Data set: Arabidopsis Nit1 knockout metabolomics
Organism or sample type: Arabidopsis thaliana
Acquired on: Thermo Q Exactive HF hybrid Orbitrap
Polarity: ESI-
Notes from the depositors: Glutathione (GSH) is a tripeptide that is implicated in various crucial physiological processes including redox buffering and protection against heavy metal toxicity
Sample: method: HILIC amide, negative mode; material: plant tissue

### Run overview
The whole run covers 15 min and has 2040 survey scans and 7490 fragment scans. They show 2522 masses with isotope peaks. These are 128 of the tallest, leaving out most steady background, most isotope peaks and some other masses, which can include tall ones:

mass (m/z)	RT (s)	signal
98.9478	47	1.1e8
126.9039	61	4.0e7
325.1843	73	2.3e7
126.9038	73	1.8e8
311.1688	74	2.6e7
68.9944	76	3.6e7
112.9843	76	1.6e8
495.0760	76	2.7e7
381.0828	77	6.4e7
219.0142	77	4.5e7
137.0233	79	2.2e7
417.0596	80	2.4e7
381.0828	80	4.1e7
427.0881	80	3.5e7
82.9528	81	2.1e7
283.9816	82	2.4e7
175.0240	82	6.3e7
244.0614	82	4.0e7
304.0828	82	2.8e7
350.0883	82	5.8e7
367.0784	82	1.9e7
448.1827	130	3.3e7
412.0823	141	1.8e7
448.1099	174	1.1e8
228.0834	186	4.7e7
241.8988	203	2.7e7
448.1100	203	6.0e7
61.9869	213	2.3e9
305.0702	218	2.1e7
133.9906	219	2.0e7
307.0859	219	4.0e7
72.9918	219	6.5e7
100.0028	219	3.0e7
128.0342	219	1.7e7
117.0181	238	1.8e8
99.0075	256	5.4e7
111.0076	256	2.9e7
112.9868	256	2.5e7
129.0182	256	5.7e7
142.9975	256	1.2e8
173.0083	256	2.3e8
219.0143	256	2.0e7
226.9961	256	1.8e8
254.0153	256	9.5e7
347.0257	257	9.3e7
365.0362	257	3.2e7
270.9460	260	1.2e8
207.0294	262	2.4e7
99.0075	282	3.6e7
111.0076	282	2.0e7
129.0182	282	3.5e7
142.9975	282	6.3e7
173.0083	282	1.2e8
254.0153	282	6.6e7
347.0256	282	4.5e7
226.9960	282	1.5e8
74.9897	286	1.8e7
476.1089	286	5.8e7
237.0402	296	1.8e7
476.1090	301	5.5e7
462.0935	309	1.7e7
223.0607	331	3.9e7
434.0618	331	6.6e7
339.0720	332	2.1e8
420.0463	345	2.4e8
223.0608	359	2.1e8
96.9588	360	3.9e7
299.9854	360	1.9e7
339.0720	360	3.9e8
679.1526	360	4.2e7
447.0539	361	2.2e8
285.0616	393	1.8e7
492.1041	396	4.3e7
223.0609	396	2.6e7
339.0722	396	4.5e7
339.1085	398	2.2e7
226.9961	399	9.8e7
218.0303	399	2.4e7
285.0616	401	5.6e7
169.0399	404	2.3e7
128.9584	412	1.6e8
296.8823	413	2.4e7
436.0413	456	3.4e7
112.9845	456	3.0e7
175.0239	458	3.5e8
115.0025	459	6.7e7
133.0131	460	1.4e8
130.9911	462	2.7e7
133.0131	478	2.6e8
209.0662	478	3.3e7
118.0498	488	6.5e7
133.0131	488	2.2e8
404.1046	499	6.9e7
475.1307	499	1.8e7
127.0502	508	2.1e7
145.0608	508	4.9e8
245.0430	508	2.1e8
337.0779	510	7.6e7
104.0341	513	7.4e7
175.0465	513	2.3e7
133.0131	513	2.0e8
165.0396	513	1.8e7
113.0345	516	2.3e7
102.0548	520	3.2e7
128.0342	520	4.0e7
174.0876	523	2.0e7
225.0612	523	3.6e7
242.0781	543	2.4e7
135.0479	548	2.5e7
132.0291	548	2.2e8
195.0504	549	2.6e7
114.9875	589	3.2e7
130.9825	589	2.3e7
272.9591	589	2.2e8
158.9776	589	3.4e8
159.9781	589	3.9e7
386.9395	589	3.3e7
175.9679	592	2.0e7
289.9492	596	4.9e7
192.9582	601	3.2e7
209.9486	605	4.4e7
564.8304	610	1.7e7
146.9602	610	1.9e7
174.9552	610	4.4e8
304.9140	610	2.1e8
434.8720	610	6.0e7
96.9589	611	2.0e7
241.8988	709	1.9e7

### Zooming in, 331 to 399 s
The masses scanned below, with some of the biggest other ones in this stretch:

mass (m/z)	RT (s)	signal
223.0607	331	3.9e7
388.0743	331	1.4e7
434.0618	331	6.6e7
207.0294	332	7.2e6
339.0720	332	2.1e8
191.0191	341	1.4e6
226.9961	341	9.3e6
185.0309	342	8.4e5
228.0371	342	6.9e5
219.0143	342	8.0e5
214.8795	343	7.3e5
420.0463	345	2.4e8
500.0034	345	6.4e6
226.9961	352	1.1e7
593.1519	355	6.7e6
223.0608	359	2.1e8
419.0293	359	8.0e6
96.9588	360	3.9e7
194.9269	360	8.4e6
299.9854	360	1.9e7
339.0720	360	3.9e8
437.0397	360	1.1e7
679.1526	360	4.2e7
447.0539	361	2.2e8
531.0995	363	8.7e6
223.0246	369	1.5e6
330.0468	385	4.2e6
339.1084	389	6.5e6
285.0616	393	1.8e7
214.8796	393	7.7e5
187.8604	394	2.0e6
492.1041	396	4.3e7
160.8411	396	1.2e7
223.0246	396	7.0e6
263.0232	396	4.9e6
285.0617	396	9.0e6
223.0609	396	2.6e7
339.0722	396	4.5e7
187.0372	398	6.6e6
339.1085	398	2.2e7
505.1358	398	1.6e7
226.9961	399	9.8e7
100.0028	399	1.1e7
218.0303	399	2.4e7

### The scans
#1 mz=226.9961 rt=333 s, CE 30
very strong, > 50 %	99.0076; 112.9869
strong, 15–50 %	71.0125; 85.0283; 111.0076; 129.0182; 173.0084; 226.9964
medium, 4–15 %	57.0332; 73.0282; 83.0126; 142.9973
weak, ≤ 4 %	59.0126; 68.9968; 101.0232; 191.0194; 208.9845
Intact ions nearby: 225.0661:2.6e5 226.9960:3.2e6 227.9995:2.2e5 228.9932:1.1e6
C6H8ClO7-; most likely C6H9ClO7 as [M-H]-. No structure assigned.
Assigned peaks:
- m/z 57.0332 C3H5O-
- m/z 71.0125 C3H3O2-
- m/z 73.0282 C3H5O2-
- m/z 83.0126 C4H3O2-
- m/z 85.0283 C4H5O2-
- m/z 99.0076 C4H3O3-
- m/z 111.0076 C5H3O3-
- m/z 112.9869 C4HO4-
- m/z 129.0182 C5H5O4- (loss of CH3ClO3)
- m/z 142.9973 C5H3O5-
- m/z 173.0084 C6H5O6-
- m/z 226.9964 precursor
Chance of each structure:
- O=C1OC(C(O)CO)C2(O)OC12O as [M+Cl]- (0.08)
- 5-[(1S)-1,2-dihydroxyethyl]-4-hydroperoxyoxolane-2,3-dione, O=C1OC(C(O)CO)C(OO)C1=O as [M+Cl]- (0.07)
- 5-[(1S)-1,2-dihydroxyethyl]-3,3-dihydroxyoxolane-2,4-dione, O=C1OC(C(O)CO)C(=O)C1(O)O as [M+Cl]- (0.06)
- O=C(O)C(O)C(O)C(Cl)C(O)C(=O)O as [M-H]- (in silico) (0.04)
- none of these (0.75)

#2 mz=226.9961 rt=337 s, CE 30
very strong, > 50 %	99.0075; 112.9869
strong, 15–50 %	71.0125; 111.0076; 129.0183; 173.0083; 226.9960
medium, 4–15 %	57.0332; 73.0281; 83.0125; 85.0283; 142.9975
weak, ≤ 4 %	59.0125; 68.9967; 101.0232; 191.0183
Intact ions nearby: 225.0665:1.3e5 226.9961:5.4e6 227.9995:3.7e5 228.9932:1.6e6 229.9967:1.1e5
C6H8ClO7-; most likely C6H9ClO7 as [M-H]-. No structure assigned.
Assigned peaks:
- m/z 57.0332 C3H5O-
- m/z 71.0125 C3H3O2-
- m/z 73.0281 C3H5O2-
- m/z 83.0125 C4H3O2-
- m/z 85.0283 C4H5O2-
- m/z 99.0075 C4H3O3-
- m/z 111.0076 C5H3O3-
- m/z 112.9869 C4HO4-
- m/z 129.0183 C5H5O4- (loss of CH3ClO3)
- m/z 142.9975 C5H3O5-
- m/z 173.0083 C6H5O6-
- m/z 226.9960 precursor
Chance of each structure:
- O=C1OC(C(O)CO)C2(O)OC12O as [M+Cl]- (0.08)
- 5-[(1S)-1,2-dihydroxyethyl]-4-hydroperoxyoxolane-2,3-dione, O=C1OC(C(O)CO)C(OO)C1=O as [M+Cl]- (0.07)
- 5-[(1S)-1,2-dihydroxyethyl]-3,3-dihydroxyoxolane-2,4-dione, O=C1OC(C(O)CO)C(=O)C1(O)O as [M+Cl]- (0.06)
- O=C(O)C(O)C(O)C(Cl)C(O)C(=O)O as [M-H]- (in silico) (0.04)
- none of these (0.75)

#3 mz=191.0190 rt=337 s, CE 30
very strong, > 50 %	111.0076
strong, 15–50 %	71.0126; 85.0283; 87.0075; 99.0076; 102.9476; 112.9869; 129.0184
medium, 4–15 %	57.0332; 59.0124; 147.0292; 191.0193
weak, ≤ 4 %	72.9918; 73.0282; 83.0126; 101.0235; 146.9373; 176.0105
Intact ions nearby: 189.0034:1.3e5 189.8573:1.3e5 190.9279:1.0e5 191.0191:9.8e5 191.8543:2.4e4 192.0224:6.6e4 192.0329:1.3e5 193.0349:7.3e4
Composition C6H7O7-; not identified further.
Assigned peaks:
- m/z 57.0332 C3H5O-
- m/z 59.0124 C2H3O2-
- m/z 71.0126 C3H3O2-
- m/z 85.0283 C4H5O2-
- m/z 87.0075 C3H3O3-
- m/z 99.0076 C4H3O3- (loss of C2H4O4)
- m/z 111.0076 C5H3O3- (loss of CH4O4)
- m/z 112.9869 C4HO4- (loss of C2H6O3)
- m/z 129.0184 C5H5O4- (loss of CH2O3)
- m/z 147.0292 C5H7O5- (loss of CO2)
- m/z 191.0193 precursor

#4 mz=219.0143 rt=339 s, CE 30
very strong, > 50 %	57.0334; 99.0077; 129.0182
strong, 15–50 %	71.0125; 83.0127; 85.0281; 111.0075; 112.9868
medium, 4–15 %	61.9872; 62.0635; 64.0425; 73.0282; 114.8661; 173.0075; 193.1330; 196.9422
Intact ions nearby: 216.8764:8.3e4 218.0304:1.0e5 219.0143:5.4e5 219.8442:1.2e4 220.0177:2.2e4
Composition C7H7O8-; not identified further.
Assigned peaks:
- m/z 57.0334 C3H5O-
- m/z 71.0125 C3H3O2-
- m/z 73.0282 C3H5O2-
- m/z 83.0127 C4H3O2-
- m/z 85.0281 C4H5O2-
- m/z 99.0077 C4H3O3-
- m/z 111.0075 C5H3O3-
- m/z 112.9868 C4HO4-
- m/z 129.0182 C5H5O4- (loss of C2H2O4)
- m/z 173.0075 C6H5O6- (loss of CH2O2)

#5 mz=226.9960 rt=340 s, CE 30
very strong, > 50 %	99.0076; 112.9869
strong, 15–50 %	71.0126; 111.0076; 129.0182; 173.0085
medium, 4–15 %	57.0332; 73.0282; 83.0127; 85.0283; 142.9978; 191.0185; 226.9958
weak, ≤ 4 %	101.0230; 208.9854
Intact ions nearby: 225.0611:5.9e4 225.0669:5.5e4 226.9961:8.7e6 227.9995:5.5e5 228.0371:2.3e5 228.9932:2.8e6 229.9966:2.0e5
C6H8ClO7-; most likely C6H9ClO7 as [M-H]-. No structure assigned.
Assigned peaks:
- m/z 57.0332 C3H5O-
- m/z 71.0126 C3H3O2-
- m/z 73.0282 C3H5O2-
- m/z 83.0127 C4H3O2-
- m/z 85.0283 C4H5O2-
- m/z 99.0076 C4H3O3-
- m/z 111.0076 C5H3O3-
- m/z 112.9869 C4HO4-
- m/z 129.0182 C5H5O4- (loss of CH3ClO3)
- m/z 142.9978 C5H3O5-
- m/z 173.0085 C6H5O6-
- m/z 191.0185 C6H7O7- (loss of HCl)
- m/z 226.9958 precursor
Chance of each structure:
- O=C1OC(C(O)CO)C2(O)OC12O as [M+Cl]- (0.08)
- 5-[(1S)-1,2-dihydroxyethyl]-4-hydroperoxyoxolane-2,3-dione, O=C1OC(C(O)CO)C(OO)C1=O as [M+Cl]- (0.07)
- 5-[(1S)-1,2-dihydroxyethyl]-3,3-dihydroxyoxolane-2,4-dione, O=C1OC(C(O)CO)C(=O)C1(O)O as [M+Cl]- (0.06)
- O=C(O)C(O)C(O)C(Cl)C(O)C(=O)O as [M-H]- (in silico) (0.04)
- none of these (0.75)

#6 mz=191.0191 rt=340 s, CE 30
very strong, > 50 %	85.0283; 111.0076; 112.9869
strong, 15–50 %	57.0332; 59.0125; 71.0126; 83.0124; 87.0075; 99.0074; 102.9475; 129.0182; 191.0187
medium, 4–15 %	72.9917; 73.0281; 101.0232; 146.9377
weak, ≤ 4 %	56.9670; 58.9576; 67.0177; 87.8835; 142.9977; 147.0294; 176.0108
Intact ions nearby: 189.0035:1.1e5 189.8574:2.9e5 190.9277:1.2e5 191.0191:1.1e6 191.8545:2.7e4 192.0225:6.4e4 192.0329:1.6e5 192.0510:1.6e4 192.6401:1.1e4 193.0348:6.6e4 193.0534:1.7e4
Composition C6H7O7-; not identified further.
Assigned peaks:
- m/z 57.0332 C3H5O-
- m/z 59.0125 C2H3O2-
- m/z 71.0126 C3H3O2-
- m/z 72.9917 C2HO3-
- m/z 73.0281 C3H5O2-
- m/z 83.0124 C4H3O2-
- m/z 85.0283 C4H5O2-
- m/z 87.0075 C3H3O3-
- m/z 99.0074 C4H3O3- (loss of C2H4O4)
- m/z 101.0232 C4H5O3- (loss of C2H2O4)
- m/z 111.0076 C5H3O3- (loss of CH4O4)
- m/z 112.9869 C4HO4- (loss of C2H6O3)
- m/z 129.0182 C5H5O4- (loss of CH2O3)
- m/z 191.0187 precursor

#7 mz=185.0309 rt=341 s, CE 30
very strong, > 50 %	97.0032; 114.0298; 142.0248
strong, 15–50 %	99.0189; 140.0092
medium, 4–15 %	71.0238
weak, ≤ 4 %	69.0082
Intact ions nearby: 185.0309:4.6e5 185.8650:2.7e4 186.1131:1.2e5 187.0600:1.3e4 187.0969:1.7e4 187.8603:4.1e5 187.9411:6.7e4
Ion formula probably C5H5N4O4-.
Assigned peaks:
- m/z 71.0238 C2H3N2O-
- m/z 97.0032 C3HN2O2- (loss of C2H4N2O2)
- m/z 99.0189 C3H3N2O2- (loss of C2H2N2O2)
- m/z 114.0298 C3H4N3O2- (loss of C2HNO2)
- m/z 140.0092 C4H2N3O3- (loss of CH3NO)
- m/z 142.0248 C4H4N3O3- (loss of HNCO)

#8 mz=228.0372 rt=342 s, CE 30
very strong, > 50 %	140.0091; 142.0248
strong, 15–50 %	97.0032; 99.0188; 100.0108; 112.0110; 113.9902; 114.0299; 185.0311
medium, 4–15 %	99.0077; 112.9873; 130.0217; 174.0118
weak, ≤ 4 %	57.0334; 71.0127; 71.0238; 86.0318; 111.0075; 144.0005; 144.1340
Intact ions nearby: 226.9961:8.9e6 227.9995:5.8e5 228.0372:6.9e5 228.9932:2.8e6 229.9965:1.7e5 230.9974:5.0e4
Ion formula probably C6H6N5O5-.
Assigned peaks:
- m/z 97.0032 C3HN2O2-
- m/z 99.0188 C3H3N2O2-
- m/z 114.0299 C3H4N3O2-
- m/z 140.0091 C4H2N3O3- (loss of C2H4N2O2)
- m/z 142.0248 C4H4N3O3- (loss of C2H2N2O2)
- m/z 185.0311 C5H5N4O4- (loss of HNCO)

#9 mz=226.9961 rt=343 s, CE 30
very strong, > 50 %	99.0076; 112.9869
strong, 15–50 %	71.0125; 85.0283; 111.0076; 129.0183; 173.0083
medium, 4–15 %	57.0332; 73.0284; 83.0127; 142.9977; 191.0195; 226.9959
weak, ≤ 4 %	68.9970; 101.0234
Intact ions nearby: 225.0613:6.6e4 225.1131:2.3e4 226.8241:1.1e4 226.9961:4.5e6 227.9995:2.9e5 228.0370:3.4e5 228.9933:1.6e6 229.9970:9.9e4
C6H8ClO7-; most likely C6H9ClO7 as [M-H]-. No structure assigned.
Assigned peaks:
- m/z 57.0332 C3H5O-
- m/z 71.0125 C3H3O2-
- m/z 73.0284 C3H5O2-
- m/z 83.0127 C4H3O2-
- m/z 85.0283 C4H5O2-
- m/z 99.0076 C4H3O3-
- m/z 111.0076 C5H3O3-
- m/z 112.9869 C4HO4-
- m/z 129.0183 C5H5O4- (loss of CH3ClO3)
- m/z 142.9977 C5H3O5-
- m/z 173.0083 C6H5O6-
- m/z 226.9959 precursor
Chance of each structure:
- O=C1OC(C(O)CO)C2(O)OC12O as [M+Cl]- (0.08)
- 5-[(1S)-1,2-dihydroxyethyl]-4-hydroperoxyoxolane-2,3-dione, O=C1OC(C(O)CO)C(OO)C1=O as [M+Cl]- (0.07)
- 5-[(1S)-1,2-dihydroxyethyl]-3,3-dihydroxyoxolane-2,4-dione, O=C1OC(C(O)CO)C(=O)C1(O)O as [M+Cl]- (0.06)
- O=C(O)C(O)C(O)C(Cl)C(O)C(=O)O as [M-H]- (in silico) (0.04)
- none of these (0.75)

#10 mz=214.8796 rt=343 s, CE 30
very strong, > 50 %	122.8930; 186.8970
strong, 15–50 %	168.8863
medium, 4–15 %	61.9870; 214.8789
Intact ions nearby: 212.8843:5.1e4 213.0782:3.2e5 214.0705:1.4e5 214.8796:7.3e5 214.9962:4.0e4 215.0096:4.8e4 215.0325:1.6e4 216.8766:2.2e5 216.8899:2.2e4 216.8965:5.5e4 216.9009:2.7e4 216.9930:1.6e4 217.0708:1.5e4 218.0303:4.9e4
Likely inorganic or metal-containing ion.

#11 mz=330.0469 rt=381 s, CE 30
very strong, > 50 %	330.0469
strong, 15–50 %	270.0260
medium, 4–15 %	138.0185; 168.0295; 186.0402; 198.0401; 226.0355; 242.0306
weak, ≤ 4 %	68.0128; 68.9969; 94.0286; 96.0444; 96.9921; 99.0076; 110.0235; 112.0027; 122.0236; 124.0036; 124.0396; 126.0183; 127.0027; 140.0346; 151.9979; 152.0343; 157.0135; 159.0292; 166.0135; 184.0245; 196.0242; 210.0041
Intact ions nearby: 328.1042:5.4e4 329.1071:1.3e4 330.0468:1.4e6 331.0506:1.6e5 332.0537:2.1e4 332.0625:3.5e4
Small ions: 140.0346 C6H6NO3-, 127.0027 C5H3O4-, 112.0027 C4H2NO3-, 110.0235 C5H4NO2-, 99.0076 C4H3O3-. No formula scored well. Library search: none.

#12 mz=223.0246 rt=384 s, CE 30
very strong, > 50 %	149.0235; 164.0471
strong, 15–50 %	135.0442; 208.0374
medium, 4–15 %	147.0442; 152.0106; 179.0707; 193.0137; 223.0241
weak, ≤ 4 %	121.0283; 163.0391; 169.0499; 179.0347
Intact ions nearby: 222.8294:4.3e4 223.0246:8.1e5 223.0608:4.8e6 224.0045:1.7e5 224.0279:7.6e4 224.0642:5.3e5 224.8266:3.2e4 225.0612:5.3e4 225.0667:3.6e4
C10H7O6-; most likely C10H8O6 as [M-H]-. No structure assigned. Much of the strong signal is not assigned to this ion. The spectrum may be mixed.

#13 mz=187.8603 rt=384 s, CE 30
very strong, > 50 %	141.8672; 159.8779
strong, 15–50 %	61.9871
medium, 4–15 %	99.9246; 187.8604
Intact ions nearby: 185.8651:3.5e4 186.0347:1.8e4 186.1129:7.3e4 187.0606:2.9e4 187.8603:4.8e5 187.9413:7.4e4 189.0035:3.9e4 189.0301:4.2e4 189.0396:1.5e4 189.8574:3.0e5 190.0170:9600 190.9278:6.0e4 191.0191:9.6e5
Likely inorganic or metal-containing ion.

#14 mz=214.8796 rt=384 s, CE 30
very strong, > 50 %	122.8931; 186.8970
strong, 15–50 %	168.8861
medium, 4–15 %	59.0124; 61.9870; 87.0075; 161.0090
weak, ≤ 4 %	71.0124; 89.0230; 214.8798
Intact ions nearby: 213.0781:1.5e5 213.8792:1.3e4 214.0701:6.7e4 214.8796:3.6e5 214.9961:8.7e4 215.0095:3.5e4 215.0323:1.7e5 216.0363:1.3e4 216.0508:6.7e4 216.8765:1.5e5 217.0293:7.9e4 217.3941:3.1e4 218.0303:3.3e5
Likely inorganic or metal-containing ion.

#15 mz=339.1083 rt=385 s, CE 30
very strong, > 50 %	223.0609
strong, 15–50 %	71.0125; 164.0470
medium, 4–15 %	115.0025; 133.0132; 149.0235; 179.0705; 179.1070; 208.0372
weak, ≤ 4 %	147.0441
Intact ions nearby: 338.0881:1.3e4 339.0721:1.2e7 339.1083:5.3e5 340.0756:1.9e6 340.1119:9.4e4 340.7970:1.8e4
C16H19O8-; most likely C16H20O8 as [M-H]-. No structure assigned. The spectrum may be mixed.

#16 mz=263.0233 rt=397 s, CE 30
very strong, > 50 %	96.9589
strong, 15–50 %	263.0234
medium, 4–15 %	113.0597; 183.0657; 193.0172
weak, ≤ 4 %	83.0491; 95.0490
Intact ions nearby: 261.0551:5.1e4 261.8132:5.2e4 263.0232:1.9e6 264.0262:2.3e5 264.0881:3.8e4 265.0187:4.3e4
C9H11O7S-; most likely C9H12O7S as [M-H]-. No structure assigned.
Assigned peaks:
- m/z 96.9589 HO4S-
- m/z 113.0597 C6H9O2-
- m/z 183.0657 C9H11O4- (loss of SO3)
- m/z 263.0234 precursor

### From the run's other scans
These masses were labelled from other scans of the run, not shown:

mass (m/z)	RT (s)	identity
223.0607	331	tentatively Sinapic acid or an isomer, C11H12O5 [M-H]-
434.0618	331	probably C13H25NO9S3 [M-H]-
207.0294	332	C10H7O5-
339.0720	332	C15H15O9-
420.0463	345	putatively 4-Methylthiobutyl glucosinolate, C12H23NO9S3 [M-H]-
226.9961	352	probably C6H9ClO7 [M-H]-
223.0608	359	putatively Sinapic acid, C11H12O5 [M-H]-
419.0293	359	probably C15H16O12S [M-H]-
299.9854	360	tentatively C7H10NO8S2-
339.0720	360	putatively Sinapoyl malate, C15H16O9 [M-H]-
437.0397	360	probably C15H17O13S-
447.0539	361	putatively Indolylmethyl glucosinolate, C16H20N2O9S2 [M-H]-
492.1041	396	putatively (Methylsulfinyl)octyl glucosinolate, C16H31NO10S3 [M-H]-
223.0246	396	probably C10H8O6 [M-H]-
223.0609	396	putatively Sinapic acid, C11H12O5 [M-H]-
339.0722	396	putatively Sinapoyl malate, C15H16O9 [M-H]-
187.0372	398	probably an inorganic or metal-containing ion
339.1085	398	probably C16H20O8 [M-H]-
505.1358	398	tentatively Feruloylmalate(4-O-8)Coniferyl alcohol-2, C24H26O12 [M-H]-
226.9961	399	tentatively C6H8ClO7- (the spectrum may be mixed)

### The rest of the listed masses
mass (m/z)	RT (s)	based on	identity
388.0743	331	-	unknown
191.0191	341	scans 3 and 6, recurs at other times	C6H7O7- (perhaps background, or a peak's tail)
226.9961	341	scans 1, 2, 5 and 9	probably C6H9ClO7 [M-H]-
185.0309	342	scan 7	tentatively C5H5N4O4-
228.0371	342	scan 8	tentatively C6H6N5O5-
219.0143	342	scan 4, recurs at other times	C7H7O8- (perhaps background, or a peak's tail)
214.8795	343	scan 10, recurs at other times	probably an inorganic or metal-containing ion (perhaps background, or a peak's tail)
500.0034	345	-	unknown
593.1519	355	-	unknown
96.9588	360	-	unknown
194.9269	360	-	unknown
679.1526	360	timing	probably [2M-H]- of the molecule that gives 339.0720 (putatively Sinapoyl malate)
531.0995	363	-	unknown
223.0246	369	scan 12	probably C10H8O6 [M-H]- (the spectrum may be mixed)
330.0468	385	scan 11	unknown
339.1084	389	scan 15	probably C16H20O8 [M-H]- (the spectrum may be mixed)
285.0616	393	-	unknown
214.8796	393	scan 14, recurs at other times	probably an inorganic or metal-containing ion (perhaps background, or a peak's tail)
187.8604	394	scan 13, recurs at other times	probably an inorganic or metal-containing ion (perhaps background, or a peak's tail)
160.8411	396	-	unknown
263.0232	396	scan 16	probably C9H12O7S [M-H]-
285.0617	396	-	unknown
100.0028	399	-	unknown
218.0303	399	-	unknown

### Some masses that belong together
- At 360 s, 2 masses probably come from one molecule, putatively Sinapoyl malate (C15H16O9): 339.0720 [M-H]- and 679.1526 [2M-H]-.